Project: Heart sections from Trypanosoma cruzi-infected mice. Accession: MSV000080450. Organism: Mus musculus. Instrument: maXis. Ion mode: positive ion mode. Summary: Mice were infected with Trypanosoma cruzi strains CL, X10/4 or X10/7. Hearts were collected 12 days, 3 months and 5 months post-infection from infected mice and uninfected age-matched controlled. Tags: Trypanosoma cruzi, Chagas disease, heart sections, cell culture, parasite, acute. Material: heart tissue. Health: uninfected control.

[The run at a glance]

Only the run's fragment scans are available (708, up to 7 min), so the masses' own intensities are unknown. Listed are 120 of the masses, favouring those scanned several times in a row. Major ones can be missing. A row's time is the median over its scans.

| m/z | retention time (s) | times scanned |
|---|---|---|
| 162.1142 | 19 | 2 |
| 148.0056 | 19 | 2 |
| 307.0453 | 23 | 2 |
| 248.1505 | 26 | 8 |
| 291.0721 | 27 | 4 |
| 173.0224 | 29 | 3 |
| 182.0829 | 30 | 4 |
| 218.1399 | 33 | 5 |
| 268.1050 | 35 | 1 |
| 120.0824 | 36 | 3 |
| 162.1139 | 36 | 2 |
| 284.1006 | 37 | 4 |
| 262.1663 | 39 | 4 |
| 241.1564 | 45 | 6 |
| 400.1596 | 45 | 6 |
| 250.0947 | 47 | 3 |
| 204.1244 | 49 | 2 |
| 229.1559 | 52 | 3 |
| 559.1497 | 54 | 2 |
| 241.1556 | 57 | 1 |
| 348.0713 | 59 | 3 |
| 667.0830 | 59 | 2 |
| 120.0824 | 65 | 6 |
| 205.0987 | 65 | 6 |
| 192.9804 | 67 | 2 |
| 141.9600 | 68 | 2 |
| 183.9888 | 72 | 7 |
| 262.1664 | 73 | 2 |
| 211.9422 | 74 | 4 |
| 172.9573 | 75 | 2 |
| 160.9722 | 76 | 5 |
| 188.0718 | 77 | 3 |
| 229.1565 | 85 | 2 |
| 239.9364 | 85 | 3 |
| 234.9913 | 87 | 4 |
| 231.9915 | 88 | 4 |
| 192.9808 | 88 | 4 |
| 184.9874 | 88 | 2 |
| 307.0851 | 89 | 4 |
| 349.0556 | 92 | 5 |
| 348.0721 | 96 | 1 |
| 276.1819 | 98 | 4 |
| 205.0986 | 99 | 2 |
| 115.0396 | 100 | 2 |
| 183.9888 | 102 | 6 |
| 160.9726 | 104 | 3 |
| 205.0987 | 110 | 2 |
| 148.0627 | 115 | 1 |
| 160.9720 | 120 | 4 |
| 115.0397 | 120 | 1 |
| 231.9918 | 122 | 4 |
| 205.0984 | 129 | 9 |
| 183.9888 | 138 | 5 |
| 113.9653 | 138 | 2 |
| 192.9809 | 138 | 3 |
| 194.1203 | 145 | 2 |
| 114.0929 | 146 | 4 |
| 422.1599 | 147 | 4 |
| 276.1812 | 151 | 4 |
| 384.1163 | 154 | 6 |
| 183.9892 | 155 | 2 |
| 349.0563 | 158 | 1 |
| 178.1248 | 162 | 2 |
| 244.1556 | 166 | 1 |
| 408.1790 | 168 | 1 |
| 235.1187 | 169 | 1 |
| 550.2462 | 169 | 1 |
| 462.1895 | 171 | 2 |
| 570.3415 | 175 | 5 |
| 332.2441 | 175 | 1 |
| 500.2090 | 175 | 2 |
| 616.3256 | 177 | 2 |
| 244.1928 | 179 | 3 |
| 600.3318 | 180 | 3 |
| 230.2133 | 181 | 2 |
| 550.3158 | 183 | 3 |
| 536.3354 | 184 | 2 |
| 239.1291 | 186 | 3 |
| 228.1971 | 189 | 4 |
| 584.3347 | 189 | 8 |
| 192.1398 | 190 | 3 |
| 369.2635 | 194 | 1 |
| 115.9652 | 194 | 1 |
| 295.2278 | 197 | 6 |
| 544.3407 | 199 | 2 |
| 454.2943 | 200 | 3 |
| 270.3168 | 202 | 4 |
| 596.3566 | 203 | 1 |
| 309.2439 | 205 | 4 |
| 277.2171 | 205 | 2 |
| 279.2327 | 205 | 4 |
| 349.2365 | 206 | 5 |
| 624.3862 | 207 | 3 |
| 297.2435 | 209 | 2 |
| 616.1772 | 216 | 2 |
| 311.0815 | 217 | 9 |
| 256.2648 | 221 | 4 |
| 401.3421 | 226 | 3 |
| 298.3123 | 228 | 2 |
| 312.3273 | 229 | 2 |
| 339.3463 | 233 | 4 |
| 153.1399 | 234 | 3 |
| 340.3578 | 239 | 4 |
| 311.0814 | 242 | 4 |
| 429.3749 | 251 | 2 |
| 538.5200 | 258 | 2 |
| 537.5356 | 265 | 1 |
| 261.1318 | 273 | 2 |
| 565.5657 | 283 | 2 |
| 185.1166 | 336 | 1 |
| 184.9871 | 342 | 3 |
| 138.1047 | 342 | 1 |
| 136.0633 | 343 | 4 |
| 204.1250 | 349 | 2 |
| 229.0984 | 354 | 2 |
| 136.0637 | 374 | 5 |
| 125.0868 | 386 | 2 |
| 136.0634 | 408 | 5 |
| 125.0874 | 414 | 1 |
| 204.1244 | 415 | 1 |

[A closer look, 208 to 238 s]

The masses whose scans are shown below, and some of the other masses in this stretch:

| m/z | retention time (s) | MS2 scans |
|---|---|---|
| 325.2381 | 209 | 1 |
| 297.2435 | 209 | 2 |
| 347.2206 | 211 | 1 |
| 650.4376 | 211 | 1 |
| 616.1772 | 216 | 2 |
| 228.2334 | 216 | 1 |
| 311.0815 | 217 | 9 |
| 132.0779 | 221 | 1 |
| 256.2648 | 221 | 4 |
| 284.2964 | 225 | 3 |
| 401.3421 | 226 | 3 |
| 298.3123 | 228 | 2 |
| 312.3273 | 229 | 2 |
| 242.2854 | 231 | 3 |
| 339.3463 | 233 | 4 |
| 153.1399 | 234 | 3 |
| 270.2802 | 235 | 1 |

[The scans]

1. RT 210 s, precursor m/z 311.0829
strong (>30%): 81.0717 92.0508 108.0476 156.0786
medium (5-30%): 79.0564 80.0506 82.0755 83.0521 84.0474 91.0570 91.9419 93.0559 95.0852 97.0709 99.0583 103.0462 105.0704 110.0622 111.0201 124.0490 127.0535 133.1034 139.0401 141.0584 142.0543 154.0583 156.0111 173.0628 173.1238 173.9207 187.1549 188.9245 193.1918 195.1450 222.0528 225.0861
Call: Likely Sulfadimethoxine, COc1cc(NS(=O)(=O)c2ccc(N)cc2)nc(OC)n1 (C12H14N4O4S, [M+H]+). (p = 0.81). Likely class: Benzene and substituted derivatives.
Peaks:
- 80.0506: C5H6N+
- 91.0570: C4H11S+
- 92.0508: C6H6N+ from *c1ccc(N)cc1
- 95.0852: C7H11+
- 105.0704: C8H9+
- 108.0476: C3H10NOS+
- 111.0201: C4H3N2O2+
- 127.0535: C10H7+
- 139.0401: C7H7O3+
- 156.0111: C6H6NO2S+ from *S(=O)(=O)c1ccc(N)cc1
- 173.0628: C8H13O2S+
- 225.0861: C10H13N2O4+ (loss of C2H2N2S)
Possible structures for C12H14N4O4S [M+H]+ (probability):
- Sulfadimethoxine, COc1cc(NS(=O)(=O)c2ccc(N)cc2)nc(OC)n1, p=0.81
- sulphamoprine, COc1cc(OC)nc(NS(=O)(=O)c2ccc(N)cc2)n1, p=0.09
- not listed, p=0.10

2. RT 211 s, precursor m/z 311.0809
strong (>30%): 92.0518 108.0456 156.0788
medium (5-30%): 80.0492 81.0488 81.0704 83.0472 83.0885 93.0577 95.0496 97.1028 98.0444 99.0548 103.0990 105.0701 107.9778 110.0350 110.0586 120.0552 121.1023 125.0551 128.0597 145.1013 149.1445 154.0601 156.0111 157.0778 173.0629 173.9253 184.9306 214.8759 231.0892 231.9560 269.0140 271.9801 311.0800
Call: Likely Sulfadimethoxine, COc1cc(NS(=O)(=O)c2ccc(N)cc2)nc(OC)n1 (C12H14N4O4S, [M+H]+). (p = 0.78). Likely class: Benzene and substituted derivatives.
Peaks:
- 80.0492: C5H6N+
- 81.0704: C6H9+
- 92.0518: C3H10NS+
- 95.0496: C6H7O+
- 99.0548: C4H7N2O+
- 105.0701: C8H9+
- 108.0456: C6H6NO+
- 110.0350: C4H4N3O+
- 120.0552: C6H6N3+
- 121.1023: C9H13+
- 125.0551: C2H9N2O4+
- 154.0601: C6H8N3O2+ from *Nc1cc(OC)nc(OC)n1
- 156.0111: C6H6NO2S+ from *S(=O)(=O)c1ccc(N)cc1
- 157.0778: C10H9N2+
- 173.0629: C8H13O2S+
- 311.0800: precursor
Possible structures for C12H14N4O4S [M+H]+ (probability):
- Sulfadimethoxine, COc1cc(NS(=O)(=O)c2ccc(N)cc2)nc(OC)n1, p=0.78
- Sulfadoxine, COc1ncnc(NS(=O)(=O)c2ccc(N)cc2)c1OC, p=0.08
- sulphamoprine, COc1cc(OC)nc(NS(=O)(=O)c2ccc(N)cc2)n1, p=0.05
- not listed, p=0.09

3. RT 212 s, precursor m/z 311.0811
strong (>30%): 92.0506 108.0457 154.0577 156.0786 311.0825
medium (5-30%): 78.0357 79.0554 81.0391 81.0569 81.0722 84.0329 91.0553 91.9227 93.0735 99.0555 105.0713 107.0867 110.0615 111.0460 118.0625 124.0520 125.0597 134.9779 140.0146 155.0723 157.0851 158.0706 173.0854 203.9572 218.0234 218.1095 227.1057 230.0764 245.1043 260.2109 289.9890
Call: Likely Sulfadimethoxine, COc1cc(NS(=O)(=O)c2ccc(N)cc2)nc(OC)n1 (C12H14N4O4S, [M+H]+). (p = 0.80). Likely class: Benzene and substituted derivatives.
Peaks:
- 78.0357: C2H8NS+
- 79.0554: C6H7+
- 91.0553: C7H7+
- 92.0506: C6H6N+ from *c1ccc(N)cc1
- 99.0555: C4H7N2O+
- 105.0713: C8H9+
- 107.0867: C8H11+
- 108.0457: C6H6NO+
- 110.0615: C6H8NO+
- 125.0597: C7H9O2+
- 157.0851: C8H13O3+
- 158.0706: C9H8N3+
- 218.0234: C6H8N3O4S+ from *S(=O)(=O)Nc1cc(OC)nc(OC)n1
- 245.1043: C12H13N4O2+ (loss of H2O2S)
- 311.0825: precursor
Possible structures for C12H14N4O4S [M+H]+ (probability):
- Sulfadimethoxine, COc1cc(NS(=O)(=O)c2ccc(N)cc2)nc(OC)n1, p=0.80
- sulphamoprine, COc1cc(OC)nc(NS(=O)(=O)c2ccc(N)cc2)n1, p=0.06
- Sulfadoxine, COc1ncnc(NS(=O)(=O)c2ccc(N)cc2)c1OC, p=0.03
- not listed, p=0.11

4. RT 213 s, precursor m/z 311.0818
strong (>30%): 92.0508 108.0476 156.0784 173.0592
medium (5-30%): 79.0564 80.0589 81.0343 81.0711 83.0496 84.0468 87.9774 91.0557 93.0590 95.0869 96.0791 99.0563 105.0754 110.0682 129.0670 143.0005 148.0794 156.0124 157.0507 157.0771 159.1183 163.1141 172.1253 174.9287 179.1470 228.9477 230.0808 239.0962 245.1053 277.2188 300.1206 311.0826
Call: Likely Sulfadimethoxine, COc1cc(NS(=O)(=O)c2ccc(N)cc2)nc(OC)n1 (C12H14N4O4S, [M+H]+). (p = 0.78).
Peaks:
- 81.0343: C5H5O+
- 81.0711: C6H9+
- 83.0496: C5H7O+
- 91.0557: C7H7+
- 92.0508: C6H6N+ from *c1ccc(N)cc1
- 95.0869: C7H11+
- 99.0563: C4H7N2O+
- 108.0476: C3H10NOS+
- 129.0670: C5H9N2O2+
- 156.0124: C6H6NO2S+ from *S(=O)(=O)c1ccc(N)cc1
- 157.0771: C10H9N2+
- 239.0962: C10H15N4OS+ (loss of C2O3)
- 245.1053: C12H13N4O2+ (loss of H2O2S)
- 311.0826: precursor
Possible structures for C12H14N4O4S [M+H]+ (probability):
- Sulfadimethoxine, COc1cc(NS(=O)(=O)c2ccc(N)cc2)nc(OC)n1, p=0.78
- sulphamoprine, COc1cc(OC)nc(NS(=O)(=O)c2ccc(N)cc2)n1, p=0.07
- Sulfadoxine, COc1ncnc(NS(=O)(=O)c2ccc(N)cc2)c1OC, p=0.05
- not listed, p=0.10

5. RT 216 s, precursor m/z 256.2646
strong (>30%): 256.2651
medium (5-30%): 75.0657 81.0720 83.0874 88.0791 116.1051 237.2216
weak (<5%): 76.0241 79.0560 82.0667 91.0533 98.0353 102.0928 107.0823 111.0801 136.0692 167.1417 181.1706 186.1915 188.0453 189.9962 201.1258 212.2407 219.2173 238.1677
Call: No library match. No formula scored well. Small ions: 102.0928 C5H12NO+.

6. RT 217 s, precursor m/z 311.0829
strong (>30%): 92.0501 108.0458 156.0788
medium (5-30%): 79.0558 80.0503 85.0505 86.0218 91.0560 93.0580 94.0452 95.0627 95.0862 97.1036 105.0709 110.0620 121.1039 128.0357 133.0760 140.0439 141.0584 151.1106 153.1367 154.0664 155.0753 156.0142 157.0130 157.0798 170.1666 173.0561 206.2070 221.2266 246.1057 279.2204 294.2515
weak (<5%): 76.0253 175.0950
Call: [M+H]+ of C12H14N4O4S; probably Sulfadimethoxine, COc1cc(NS(=O)(=O)c2ccc(N)cc2)nc(OC)n1 or a near isomer. (p = 0.77). Likely class: Benzene and substituted derivatives.
Peaks:
- 79.0558: C6H7+
- 80.0503: C5H6N+
- 92.0501: C6H6N+
- 95.0862: C7H11+
- 105.0709: C8H9+
- 108.0458: C6H6NO+
- 128.0357: C5H6NO3+
- 133.0760: C8H9N2+
- 154.0664: C11H8N+
- 173.0561: C6H9N2O4+
Possible structures for C12H14N4O4S [M+H]+ (probability):
- Sulfadimethoxine, COc1cc(NS(=O)(=O)c2ccc(N)cc2)nc(OC)n1, p=0.48
- Sulfadoxine, COc1ncnc(NS(=O)(=O)c2ccc(N)cc2)c1OC, p=0.08
- sulphamoprine, COc1cc(OC)nc(NS(=O)(=O)c2ccc(N)cc2)n1, p=0.07
- not listed, p=0.37

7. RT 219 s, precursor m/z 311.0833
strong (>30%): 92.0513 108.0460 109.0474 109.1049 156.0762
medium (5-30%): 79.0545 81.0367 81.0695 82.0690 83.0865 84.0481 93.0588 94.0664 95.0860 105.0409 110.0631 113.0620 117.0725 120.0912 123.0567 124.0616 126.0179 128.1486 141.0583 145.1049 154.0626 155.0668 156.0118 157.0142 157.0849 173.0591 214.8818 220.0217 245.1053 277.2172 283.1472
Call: Likely Sulfadimethoxine, COc1cc(NS(=O)(=O)c2ccc(N)cc2)nc(OC)n1 (C12H14N4O4S, [M+H]+). (p = 0.78). Likely class: Benzene and substituted derivatives.
Peaks:
- 79.0545: C6H7+
- 81.0695: C6H9+
- 83.0865: C6H11+
- 92.0513: C3H10NS+
- 94.0664: C6H8N+ from *c1ccc(N)cc1
- 95.0860: C7H11+
- 123.0567: C6H7N2O+
- 124.0616: C3H10NO4+
- 126.0179: C5H4NO3+
- 156.0118: C6H6NO2S+ from *S(=O)(=O)c1ccc(N)cc1
- 156.0762: C6H10N3O2+ from *Nc1cc(OC)nc(OC)n1
- 245.1053: C12H13N4O2+ (loss of H2O2S)
Possible structures for C12H14N4O4S [M+H]+ (probability):
- Sulfadimethoxine, COc1cc(NS(=O)(=O)c2ccc(N)cc2)nc(OC)n1, p=0.78
- sulphamoprine, COc1cc(OC)nc(NS(=O)(=O)c2ccc(N)cc2)n1, p=0.09
- Sulfadoxine, COc1ncnc(NS(=O)(=O)c2ccc(N)cc2)c1OC, p=0.09
- not listed, p=0.04

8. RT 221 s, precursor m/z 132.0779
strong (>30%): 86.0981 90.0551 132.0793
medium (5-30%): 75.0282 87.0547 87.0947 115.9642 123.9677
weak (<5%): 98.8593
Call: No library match. No formula scored well. Small ions: 90.0551 C3H8NO2+, 87.0547 C3H7N2O+.

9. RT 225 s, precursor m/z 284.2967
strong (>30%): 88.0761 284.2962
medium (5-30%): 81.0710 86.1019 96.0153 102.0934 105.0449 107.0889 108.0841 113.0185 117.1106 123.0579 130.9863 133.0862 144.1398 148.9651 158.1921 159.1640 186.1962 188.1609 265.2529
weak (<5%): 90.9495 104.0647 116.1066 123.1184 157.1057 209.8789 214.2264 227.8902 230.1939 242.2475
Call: Best ion formula, uncertain: C18H38NO+.

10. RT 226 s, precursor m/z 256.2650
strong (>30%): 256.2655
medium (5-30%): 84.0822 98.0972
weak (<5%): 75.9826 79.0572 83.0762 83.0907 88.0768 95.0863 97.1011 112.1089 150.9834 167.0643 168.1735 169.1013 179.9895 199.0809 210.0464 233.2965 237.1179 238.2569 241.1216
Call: Likely formula C16H33NO ([M+H]+, ion C16H34NO+). This scan alone may not settle the call. (p = 0.77).
Peaks:
- 84.0822: C5H10N+
- 88.0768: C4H10NO+
- 95.0863: C7H11+
- 97.1011: C7H13+
- 98.0972: C6H12N+
- 168.1735: C11H22N+ (loss of C5H12O)
- 256.2655: precursor

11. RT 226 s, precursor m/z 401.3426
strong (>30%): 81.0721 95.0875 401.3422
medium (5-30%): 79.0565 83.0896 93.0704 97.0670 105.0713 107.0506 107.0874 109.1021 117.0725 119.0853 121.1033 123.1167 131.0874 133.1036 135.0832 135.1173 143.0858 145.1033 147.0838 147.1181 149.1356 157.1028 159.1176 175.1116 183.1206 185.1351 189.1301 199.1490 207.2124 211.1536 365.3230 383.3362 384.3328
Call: The ion is C27H45O2+. This scan alone may not settle the call.

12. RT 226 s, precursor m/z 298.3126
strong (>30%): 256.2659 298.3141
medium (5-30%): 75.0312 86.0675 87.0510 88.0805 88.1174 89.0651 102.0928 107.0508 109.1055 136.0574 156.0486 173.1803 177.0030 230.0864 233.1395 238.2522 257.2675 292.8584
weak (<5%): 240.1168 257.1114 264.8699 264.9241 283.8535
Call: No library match. No formula scored well. Mass differences fit C3H6 to 256.2659. Small ions: 102.0928 C5H12NO+.

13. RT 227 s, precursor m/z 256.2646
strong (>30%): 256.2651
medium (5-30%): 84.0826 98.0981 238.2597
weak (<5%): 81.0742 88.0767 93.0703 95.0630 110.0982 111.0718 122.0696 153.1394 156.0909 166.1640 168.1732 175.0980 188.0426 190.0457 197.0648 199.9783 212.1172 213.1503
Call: Best ion formula, uncertain: C16H34NO+. This scan alone may not settle the call.

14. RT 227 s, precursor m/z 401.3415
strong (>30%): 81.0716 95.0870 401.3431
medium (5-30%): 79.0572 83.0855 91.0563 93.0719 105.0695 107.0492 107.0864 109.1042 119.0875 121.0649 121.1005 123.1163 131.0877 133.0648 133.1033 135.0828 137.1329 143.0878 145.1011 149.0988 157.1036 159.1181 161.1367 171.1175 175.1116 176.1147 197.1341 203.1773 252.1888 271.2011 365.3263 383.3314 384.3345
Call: The ion is C27H45O2+. (p = 0.99). Likely class: Steroids and steroid derivatives.
Peaks:
- 81.0716: C6H9+
- 83.0855: C6H11+
- 95.0870: C7H11+
- 105.0695: C8H9+
- 107.0492: C7H7O+
- 107.0864: C8H11+
- 121.0649: C8H9O+
- 121.1005: C9H13+
- 123.1163: C9H15+
- 133.0648: C9H9O+
- 137.1329: C10H17+
- 145.1011: C11H13+
- 159.1181: C12H15+
- 171.1175: C13H15+
- 175.1116: C12H15O+
- 197.1341: C15H17+
- 383.3314: C27H43O+ (loss of H2O)
- 401.3431: precursor
Possible structures for C27H44O2 [M+H]+ (probability):
- alfacalcidol, C=C1C(=CC=C2CCCC3(C)C2CCC3C(C)CCCC(C)C)CC(O)CC1O, p=0.34
- 3beta-hydroxy-5-cholesten-26-al, CC(C=O)CCCC(C)C1CCC2C3CC=C4CC(O)CCC4(C)C3CCC12C, p=0.08
- cholesta-5,7-dien-3beta,25-diol, CC(CCCC(C)(C)O)C1CCC2C3=CC=C4CC(O)CCC4(C)C3CCC21C, p=0.06
- 7-Oxocholesterol, CC(C)CCCC(C)C1CCC2C3C(=O)C=C4CC(O)CCC4(C)C3CCC12C, p=0.05
- not listed, p=0.47

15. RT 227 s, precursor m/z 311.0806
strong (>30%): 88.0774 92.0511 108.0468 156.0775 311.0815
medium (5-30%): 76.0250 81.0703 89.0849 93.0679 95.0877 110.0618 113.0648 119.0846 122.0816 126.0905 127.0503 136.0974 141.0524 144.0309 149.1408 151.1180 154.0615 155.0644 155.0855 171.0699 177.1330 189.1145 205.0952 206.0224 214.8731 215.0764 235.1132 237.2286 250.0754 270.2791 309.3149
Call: Likely Sulfadimethoxine, COc1cc(NS(=O)(=O)c2ccc(N)cc2)nc(OC)n1 (C12H14N4O4S, [M+H]+). (p = 0.78).
Peaks:
- 81.0703: C6H9+
- 88.0774: C4H10NO+
- 92.0511: C6H6N+ from *c1ccc(N)cc1
- 119.0846: C9H11+
- 126.0905: C7H12NO+
- 127.0503: C5H7N2O2+
- 144.0309: C5H6NO4+
- 154.0615: C6H8N3O2+ from *Nc1cc(OC)nc(OC)n1
- 155.0644: C7H11N2S+
- 156.0775: C6H10N3O2+ from *Nc1cc(OC)nc(OC)n1
- 171.0699: C6H11N4S+
- 189.1145: C10H13N4+
- 206.0224: C5H8N3O4S+
- 215.0764: C7H11N4O4+ (loss of C5H4S)
- 311.0815: precursor
Possible structures for C12H14N4O4S [M+H]+ (probability):
- Sulfadimethoxine, COc1cc(NS(=O)(=O)c2ccc(N)cc2)nc(OC)n1, p=0.78
- sulphamoprine, COc1cc(OC)nc(NS(=O)(=O)c2ccc(N)cc2)n1, p=0.12
- Sulfadoxine, COc1ncnc(NS(=O)(=O)c2ccc(N)cc2)c1OC, p=0.06
- not listed, p=0.04

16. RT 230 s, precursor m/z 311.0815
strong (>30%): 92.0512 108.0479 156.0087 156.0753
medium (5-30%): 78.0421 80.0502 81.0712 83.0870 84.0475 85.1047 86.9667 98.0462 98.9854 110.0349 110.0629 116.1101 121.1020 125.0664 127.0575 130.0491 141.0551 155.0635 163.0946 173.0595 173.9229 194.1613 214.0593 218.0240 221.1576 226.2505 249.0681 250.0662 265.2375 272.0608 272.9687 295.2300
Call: Likely Sulfadimethoxine, COc1cc(NS(=O)(=O)c2ccc(N)cc2)nc(OC)n1 (C12H14N4O4S, [M+H]+). (p = 0.77). Likely class: Benzene and substituted derivatives.
Peaks:
- 80.0502: C5H6N+
- 81.0712: C6H9+
- 83.0870: C6H11+
- 92.0512: C6H6N+ from *c1ccc(N)cc1
- 108.0479: C3H10NOS+
- 110.0349: C4H4N3O+
- 121.1020: C9H13+
- 127.0575: C7H11S+
- 130.0491: C5H8NO3+
- 141.0551: C7H9O3+
- 155.0635: C7H11N2S+
- 156.0753: C6H10N3O2+ from *Nc1cc(OC)nc(OC)n1
- 214.0593: C11H8N3O2+
- 218.0240: C6H8N3O4S+ from *S(=O)(=O)Nc1cc(OC)nc(OC)n1
- 250.0662: C11H12N3O2S+ (loss of CH3NO2)
Possible structures for C12H14N4O4S [M+H]+ (probability):
- Sulfadimethoxine, COc1cc(NS(=O)(=O)c2ccc(N)cc2)nc(OC)n1, p=0.77
- sulphamoprine, COc1cc(OC)nc(NS(=O)(=O)c2ccc(N)cc2)n1, p=0.12
- Sulfadoxine, COc1ncnc(NS(=O)(=O)c2ccc(N)cc2)c1OC, p=0.06
- not listed, p=0.05

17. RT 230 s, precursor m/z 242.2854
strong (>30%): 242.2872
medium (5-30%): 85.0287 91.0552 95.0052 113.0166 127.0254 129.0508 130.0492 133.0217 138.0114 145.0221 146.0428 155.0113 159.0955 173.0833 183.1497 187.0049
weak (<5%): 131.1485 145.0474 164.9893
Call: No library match. No formula scored well.

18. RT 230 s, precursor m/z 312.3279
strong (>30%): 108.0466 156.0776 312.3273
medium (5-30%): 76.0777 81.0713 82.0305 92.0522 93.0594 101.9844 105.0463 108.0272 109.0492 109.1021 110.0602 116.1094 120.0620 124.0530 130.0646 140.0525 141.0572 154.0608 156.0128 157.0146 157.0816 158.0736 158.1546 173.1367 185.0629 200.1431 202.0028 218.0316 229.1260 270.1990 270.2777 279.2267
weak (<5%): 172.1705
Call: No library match. No formula scored well. Small ions: 109.1021 C8H13+, 81.0713 C6H9+.

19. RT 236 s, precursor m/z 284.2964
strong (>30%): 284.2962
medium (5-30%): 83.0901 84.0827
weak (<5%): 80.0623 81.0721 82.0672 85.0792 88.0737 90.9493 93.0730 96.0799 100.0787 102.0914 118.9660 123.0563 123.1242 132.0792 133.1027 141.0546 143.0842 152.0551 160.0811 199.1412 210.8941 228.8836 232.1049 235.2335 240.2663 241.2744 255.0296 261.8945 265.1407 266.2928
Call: Best ion formula, uncertain: C18H38NO+. This scan alone may not settle the call.

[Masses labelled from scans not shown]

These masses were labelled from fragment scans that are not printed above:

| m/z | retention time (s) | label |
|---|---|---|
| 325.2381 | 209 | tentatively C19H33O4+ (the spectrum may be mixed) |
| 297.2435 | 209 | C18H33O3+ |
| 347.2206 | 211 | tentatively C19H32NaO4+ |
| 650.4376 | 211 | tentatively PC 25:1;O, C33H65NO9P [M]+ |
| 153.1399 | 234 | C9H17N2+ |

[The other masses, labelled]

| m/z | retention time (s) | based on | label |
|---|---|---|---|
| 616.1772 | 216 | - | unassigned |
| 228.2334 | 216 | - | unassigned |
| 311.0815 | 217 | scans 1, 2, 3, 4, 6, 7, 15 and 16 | likely Sulfadimethoxine, C12H14N4O4S [M+H]+, often an added standard |
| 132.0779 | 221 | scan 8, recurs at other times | unassigned (perhaps background, or a peak's tail) |
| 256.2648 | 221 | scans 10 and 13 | probably C16H33NO [M+H]+ |
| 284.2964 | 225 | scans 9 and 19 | tentatively C18H38NO+ |
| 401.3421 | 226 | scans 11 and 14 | probably C27H45O2+ |
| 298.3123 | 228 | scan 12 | unassigned |
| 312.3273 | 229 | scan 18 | unassigned |
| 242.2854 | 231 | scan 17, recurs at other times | unassigned (perhaps background, or a peak's tail) |
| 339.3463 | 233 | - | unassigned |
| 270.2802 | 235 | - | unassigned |